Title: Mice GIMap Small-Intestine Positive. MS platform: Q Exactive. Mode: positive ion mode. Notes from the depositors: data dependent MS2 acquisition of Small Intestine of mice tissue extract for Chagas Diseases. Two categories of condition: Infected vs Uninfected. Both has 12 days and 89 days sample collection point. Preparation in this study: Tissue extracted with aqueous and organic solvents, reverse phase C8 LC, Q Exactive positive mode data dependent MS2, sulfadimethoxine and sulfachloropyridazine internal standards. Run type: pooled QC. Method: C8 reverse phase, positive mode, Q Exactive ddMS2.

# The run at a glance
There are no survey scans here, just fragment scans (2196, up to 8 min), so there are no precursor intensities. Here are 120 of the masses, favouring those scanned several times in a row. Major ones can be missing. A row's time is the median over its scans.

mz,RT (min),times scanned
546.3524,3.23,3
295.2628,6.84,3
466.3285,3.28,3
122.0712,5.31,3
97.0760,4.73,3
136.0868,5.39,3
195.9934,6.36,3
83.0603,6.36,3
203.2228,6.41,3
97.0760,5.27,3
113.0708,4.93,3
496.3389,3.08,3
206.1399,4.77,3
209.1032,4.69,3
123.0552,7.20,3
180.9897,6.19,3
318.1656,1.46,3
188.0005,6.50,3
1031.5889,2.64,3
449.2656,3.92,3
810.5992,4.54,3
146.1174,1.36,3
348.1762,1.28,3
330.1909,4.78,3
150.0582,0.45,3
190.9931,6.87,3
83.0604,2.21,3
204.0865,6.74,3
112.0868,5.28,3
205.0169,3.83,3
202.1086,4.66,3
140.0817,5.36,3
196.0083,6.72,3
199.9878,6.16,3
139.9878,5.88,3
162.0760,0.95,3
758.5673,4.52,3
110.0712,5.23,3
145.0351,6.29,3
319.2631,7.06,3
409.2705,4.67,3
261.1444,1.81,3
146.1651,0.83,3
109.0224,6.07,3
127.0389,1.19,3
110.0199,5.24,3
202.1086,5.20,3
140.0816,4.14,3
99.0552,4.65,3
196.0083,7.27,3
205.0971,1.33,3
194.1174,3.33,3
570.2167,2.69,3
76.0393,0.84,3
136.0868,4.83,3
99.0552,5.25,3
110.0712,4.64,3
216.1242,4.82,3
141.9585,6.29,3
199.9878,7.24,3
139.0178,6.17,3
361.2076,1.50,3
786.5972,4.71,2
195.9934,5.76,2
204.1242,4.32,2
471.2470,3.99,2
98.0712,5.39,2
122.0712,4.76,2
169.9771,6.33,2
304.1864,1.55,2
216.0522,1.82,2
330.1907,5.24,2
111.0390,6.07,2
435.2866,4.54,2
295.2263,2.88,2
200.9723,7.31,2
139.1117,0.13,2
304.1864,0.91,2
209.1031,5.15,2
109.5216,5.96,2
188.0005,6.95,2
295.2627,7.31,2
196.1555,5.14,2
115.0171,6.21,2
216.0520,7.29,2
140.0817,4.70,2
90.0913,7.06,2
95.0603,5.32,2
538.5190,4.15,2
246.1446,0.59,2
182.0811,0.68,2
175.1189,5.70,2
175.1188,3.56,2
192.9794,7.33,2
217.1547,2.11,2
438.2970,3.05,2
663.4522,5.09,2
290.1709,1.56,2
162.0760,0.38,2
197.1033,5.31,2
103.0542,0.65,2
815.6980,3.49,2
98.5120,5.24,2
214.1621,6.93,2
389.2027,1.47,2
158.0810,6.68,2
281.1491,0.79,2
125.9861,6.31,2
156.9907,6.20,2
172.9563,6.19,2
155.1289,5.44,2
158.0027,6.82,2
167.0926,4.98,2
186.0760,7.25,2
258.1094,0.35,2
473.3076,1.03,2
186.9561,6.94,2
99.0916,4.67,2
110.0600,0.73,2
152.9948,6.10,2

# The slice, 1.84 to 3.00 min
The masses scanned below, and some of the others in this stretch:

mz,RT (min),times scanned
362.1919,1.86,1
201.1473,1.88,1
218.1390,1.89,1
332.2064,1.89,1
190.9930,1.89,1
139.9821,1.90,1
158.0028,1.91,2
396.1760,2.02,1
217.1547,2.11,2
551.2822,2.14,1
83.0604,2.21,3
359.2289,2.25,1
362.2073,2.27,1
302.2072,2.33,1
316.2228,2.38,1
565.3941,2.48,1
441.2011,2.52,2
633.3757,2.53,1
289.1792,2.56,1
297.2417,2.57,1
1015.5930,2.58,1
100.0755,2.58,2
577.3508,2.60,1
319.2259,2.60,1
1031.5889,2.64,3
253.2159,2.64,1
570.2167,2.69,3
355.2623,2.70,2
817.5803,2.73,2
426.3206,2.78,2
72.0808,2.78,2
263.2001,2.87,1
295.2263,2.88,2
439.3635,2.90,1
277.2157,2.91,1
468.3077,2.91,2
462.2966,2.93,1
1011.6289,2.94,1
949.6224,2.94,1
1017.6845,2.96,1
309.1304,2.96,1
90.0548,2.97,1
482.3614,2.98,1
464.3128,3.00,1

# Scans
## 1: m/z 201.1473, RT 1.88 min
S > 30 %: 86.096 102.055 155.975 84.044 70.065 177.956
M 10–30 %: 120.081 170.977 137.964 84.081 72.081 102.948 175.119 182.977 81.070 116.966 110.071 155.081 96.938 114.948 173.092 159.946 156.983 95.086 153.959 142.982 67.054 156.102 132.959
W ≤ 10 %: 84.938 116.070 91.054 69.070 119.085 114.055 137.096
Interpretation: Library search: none. Formula: undetermined. Low-mass fragments fit 156.102 C8H14NO2+, 110.071 C5H8N3+, 95.086 C7H11+, 81.070 C6H9+, 69.070 C5H9+, 67.054 C5H7+.

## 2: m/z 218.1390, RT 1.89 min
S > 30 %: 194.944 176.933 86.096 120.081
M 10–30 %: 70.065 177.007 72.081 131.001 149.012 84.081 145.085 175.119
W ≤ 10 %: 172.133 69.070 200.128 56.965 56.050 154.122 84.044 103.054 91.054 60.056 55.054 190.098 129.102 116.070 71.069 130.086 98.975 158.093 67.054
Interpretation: Tentative composition C10H20NO4+. This spectrum alone may not be enough to confirm it. Some main peaks are unassigned, so the spectrum may be mixed.

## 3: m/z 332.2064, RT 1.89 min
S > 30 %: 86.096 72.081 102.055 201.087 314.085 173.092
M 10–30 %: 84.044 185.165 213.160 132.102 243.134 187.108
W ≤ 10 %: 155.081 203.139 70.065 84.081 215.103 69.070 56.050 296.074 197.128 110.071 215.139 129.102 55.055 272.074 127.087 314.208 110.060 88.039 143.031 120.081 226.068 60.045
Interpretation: Tentative composition C16H30NO6+. This scan alone may not settle the call.
Peak formulas, by exact mass:
- 132.102 C6H14NO2+
- 102.055 C4H8NO2+
- 86.096 C5H12N+
- 84.081 C5H10N+
- 84.044 C4H6NO+
- 72.081 C4H10N+
- 70.065 C4H8N+

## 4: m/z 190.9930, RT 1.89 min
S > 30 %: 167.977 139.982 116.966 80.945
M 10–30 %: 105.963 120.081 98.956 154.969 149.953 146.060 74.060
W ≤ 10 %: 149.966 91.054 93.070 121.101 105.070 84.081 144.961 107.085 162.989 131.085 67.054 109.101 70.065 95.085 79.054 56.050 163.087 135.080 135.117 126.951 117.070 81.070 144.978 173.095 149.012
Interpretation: Reads as inorganic or metal-containing ion.

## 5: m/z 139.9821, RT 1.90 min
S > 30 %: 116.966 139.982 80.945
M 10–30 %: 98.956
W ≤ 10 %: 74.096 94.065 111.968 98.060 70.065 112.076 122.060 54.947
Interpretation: Reads as inorganic or metal-containing ion.

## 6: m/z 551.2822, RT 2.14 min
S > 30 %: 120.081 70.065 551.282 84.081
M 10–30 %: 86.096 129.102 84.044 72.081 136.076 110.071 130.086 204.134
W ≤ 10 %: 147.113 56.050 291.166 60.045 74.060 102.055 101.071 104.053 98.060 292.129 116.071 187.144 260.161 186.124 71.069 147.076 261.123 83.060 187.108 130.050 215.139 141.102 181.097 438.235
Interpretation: Tentative composition C25H39N6O8+. This spectrum alone may not be enough to confirm it.
Peak formulas, by exact mass:
- 551.282 C25H39N6O8+ precursor
- 292.129 C14H18N3O4+
- 291.166 C11H23N4O5+
- 204.134 C8H18N3O3+
- 147.113 C6H15N2O2+
- 136.076 C8H10NO+
- 130.086 C6H12NO2+
- 129.102 C6H13N2O+
- 120.081 C8H10N+
- 116.071 C5H10NO2+
- 110.071 C5H8N3+
- 102.055 C4H8NO2+
- 101.071 C4H9N2O+
- 98.060 C5H8NO+
- 86.096 C5H12N+
- 84.081 C5H10N+
- 84.044 C4H6NO+
- 74.060 C3H8NO+
- 72.081 C4H10N+
- 70.065 C4H8N+
- 60.045 C2H6NO+
- 56.050 C3H6N+

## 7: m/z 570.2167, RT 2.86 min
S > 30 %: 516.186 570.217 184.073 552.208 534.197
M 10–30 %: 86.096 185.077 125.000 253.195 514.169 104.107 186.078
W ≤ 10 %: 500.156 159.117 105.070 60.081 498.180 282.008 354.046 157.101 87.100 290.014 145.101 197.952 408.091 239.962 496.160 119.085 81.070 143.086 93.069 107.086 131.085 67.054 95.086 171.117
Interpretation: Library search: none. Formula: undetermined. Losses from the precursor: H2O to 552.208, 2 H2O to 534.197, 3 H2O to 516.186. Low-mass fragments fit 159.117 C12H15+, 157.101 C12H13+, 105.070 C8H9+, 104.107 C5H14NO+, 86.096 C5H12N+, 60.081 C3H10N+.

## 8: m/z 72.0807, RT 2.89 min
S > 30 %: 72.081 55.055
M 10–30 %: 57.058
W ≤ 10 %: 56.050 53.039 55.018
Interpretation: The ion is C4H10N+.
Peak formulas, by exact mass:
- 72.081 C4H10N+ precursor
- 56.050 C3H6N+
- 55.055 C4H7+

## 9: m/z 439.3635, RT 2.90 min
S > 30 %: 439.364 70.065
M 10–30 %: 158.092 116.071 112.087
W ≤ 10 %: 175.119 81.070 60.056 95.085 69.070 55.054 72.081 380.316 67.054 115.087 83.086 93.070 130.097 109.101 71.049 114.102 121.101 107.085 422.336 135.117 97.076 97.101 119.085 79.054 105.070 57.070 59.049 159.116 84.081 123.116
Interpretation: Tentatively the lipid FA 18:1 amide of arginine (C24H46N4O3, [M+H]+).
Peak formulas, by exact mass:
- 439.364 C24H47N4O3+ precursor
- 422.336 C24H44N3O3+
- 380.316 C23H42NO3+
- 175.119 C6H15N4O2+
- 158.092 C6H12N3O2+
- 135.117 C10H15+
- 130.097 C5H12N3O+
- 121.101 C9H13+
- 119.085 C9H11+
- 116.071 C5H10NO2+
- 115.087 C5H11N2O+
- 114.102 C5H12N3+
- 112.087 C5H10N3+
- 109.101 C8H13+
- 107.085 C8H11+
- 105.070 C8H9+
- 97.101 C7H13+
- 97.076 C5H9N2+
- 95.085 C7H11+
- 93.070 C7H9+
- 83.086 C6H11+
- 81.070 C6H9+
- 79.054 C6H7+
- 72.081 C4H10N+
- 71.049 C4H7O+
- 70.065 C4H8N+
- 69.070 C5H9+
- 67.054 C5H7+
- 55.054 C4H7+

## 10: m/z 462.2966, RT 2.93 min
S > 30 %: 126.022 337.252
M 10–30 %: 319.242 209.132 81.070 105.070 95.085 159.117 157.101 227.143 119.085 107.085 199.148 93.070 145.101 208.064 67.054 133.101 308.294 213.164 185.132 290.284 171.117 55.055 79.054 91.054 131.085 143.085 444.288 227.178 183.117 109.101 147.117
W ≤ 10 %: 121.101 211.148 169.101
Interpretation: The ion is C23H45NO6P+. Another ion of the same compound would help confirm this.
Peak formulas, by exact mass:
- 444.288 C23H43NO5P+
- 308.294 C20H38NO+
- 290.284 C20H36N+
- 227.178 C17H23+
- 227.143 C16H19O+
- 213.164 C16H21+
- 211.148 C16H19+
- 209.132 C16H17+
- 199.148 C15H19+
- 185.132 C14H17+
- 183.117 C14H15+
- 171.117 C13H15+
- 169.101 C13H13+
- 159.117 C12H15+
- 157.101 C12H13+
- 147.117 C11H15+
- 145.101 C11H13+
- 143.085 C11H11+
- 133.101 C10H13+
- 131.085 C10H11+
- 121.101 C9H13+
- 119.085 C9H11+
- 109.101 C8H13+
- 107.085 C8H11+
- 105.070 C8H9+
- 95.085 C7H11+
- 93.070 C7H9+
- 91.054 C7H7+
- 81.070 C6H9+
- 79.054 C6H7+
- 67.054 C5H7+
- 55.055 C4H7+

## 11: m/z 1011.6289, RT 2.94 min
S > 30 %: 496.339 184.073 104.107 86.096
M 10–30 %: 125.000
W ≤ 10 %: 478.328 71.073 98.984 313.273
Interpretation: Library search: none. Formula: undetermined. Low-mass fragments fit 104.107 C5H14NO+, 86.096 C5H12N+. Possible markers: 104.107 (choline).

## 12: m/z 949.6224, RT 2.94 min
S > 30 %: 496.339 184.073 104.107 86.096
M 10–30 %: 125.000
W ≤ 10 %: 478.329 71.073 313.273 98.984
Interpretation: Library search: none. Formula: undetermined. Low-mass fragments fit 104.107 C5H14NO+, 86.096 C5H12N+. Possible markers: 104.107 (choline).

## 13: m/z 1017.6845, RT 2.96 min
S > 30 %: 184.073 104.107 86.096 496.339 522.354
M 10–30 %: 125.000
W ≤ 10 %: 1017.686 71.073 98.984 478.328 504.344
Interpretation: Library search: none. Formula: undetermined. Low-mass fragments fit 104.107 C5H14NO+, 86.096 C5H12N+. Possible markers: 104.107 (choline).

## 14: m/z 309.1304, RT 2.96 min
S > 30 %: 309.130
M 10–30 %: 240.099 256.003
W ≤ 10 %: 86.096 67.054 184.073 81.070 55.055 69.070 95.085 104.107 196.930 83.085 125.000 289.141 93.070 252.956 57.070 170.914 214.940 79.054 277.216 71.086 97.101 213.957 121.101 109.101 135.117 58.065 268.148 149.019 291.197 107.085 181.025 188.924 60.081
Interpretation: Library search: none. Formula: undetermined. Low-mass fragments fit 135.117 C10H15+, 121.101 C9H13+, 109.101 C8H13+, 107.085 C8H11+, 104.107 C5H14NO+, 97.101 C7H13+, 95.085 C7H11+, 93.070 C7H9+, 86.096 C5H12N+, 83.085 C6H11+, 81.070 C6H9+, 79.054 C6H7+, 71.086 C5H11+, 69.070 C5H9+, 67.054 C5H7+, 60.081 C3H10N+, 58.065 C3H8N+, 57.070 C4H9+, 55.055 C4H7+. Possible markers: 104.107 (choline).

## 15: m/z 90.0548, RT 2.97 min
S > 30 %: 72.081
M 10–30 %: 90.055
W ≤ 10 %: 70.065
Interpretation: The ion is C3H8NO2+. Some main peaks are unassigned, so the spectrum may be mixed.

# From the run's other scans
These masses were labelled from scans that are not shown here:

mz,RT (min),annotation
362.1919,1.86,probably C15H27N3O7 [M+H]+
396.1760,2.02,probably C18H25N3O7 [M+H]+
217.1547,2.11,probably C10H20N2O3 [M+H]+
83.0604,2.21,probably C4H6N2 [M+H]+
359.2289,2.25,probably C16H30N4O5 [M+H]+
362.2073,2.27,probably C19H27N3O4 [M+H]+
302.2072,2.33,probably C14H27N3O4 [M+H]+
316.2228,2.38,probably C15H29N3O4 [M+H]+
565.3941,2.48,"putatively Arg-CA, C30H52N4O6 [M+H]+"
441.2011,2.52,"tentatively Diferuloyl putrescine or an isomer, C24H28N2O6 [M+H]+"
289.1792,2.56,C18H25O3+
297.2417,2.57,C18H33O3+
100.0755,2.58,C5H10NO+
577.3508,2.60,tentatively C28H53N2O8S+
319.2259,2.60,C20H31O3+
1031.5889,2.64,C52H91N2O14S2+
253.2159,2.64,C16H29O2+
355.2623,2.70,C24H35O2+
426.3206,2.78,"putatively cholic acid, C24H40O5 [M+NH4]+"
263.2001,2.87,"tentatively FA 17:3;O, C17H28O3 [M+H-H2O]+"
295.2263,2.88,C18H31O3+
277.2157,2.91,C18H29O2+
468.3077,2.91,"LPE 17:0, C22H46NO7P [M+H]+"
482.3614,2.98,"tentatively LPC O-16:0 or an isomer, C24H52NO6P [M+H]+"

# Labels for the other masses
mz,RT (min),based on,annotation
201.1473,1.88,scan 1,unknown
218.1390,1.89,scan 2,tentatively C10H20NO4+ (the spectrum may be mixed)
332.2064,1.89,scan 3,tentatively C16H30NO6+
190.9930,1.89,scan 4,probably an inorganic or metal-containing ion
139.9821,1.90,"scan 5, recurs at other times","probably an inorganic or metal-containing ion (perhaps background, or a peak's tail)"
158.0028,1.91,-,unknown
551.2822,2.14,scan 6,tentatively C25H39N6O8+
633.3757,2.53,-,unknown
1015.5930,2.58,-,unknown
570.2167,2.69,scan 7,unknown
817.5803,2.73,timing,probably [2M+H]+ of the molecule that gives 426.3206 (putatively cholic acid)
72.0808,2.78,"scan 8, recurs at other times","C4H10N+ (perhaps background, or a peak's tail)"
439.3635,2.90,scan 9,"tentatively FA 18:1 amide of arginine, C24H46N4O3 [M+H]+"
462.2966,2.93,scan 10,probably C23H45NO6P+
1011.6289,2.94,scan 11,unknown
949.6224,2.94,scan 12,unknown
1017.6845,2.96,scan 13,unknown
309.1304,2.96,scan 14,unknown
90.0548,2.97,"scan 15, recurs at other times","probably C3H8NO2+ (the spectrum may be mixed) (perhaps background, or a peak's tail)"
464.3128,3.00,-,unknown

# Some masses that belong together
- At 2.78 min, 2 masses probably come from one molecule, putatively cholic acid (C24H40O5): 426.3206 [M+NH4]+ and 817.5803 [2M+H]+.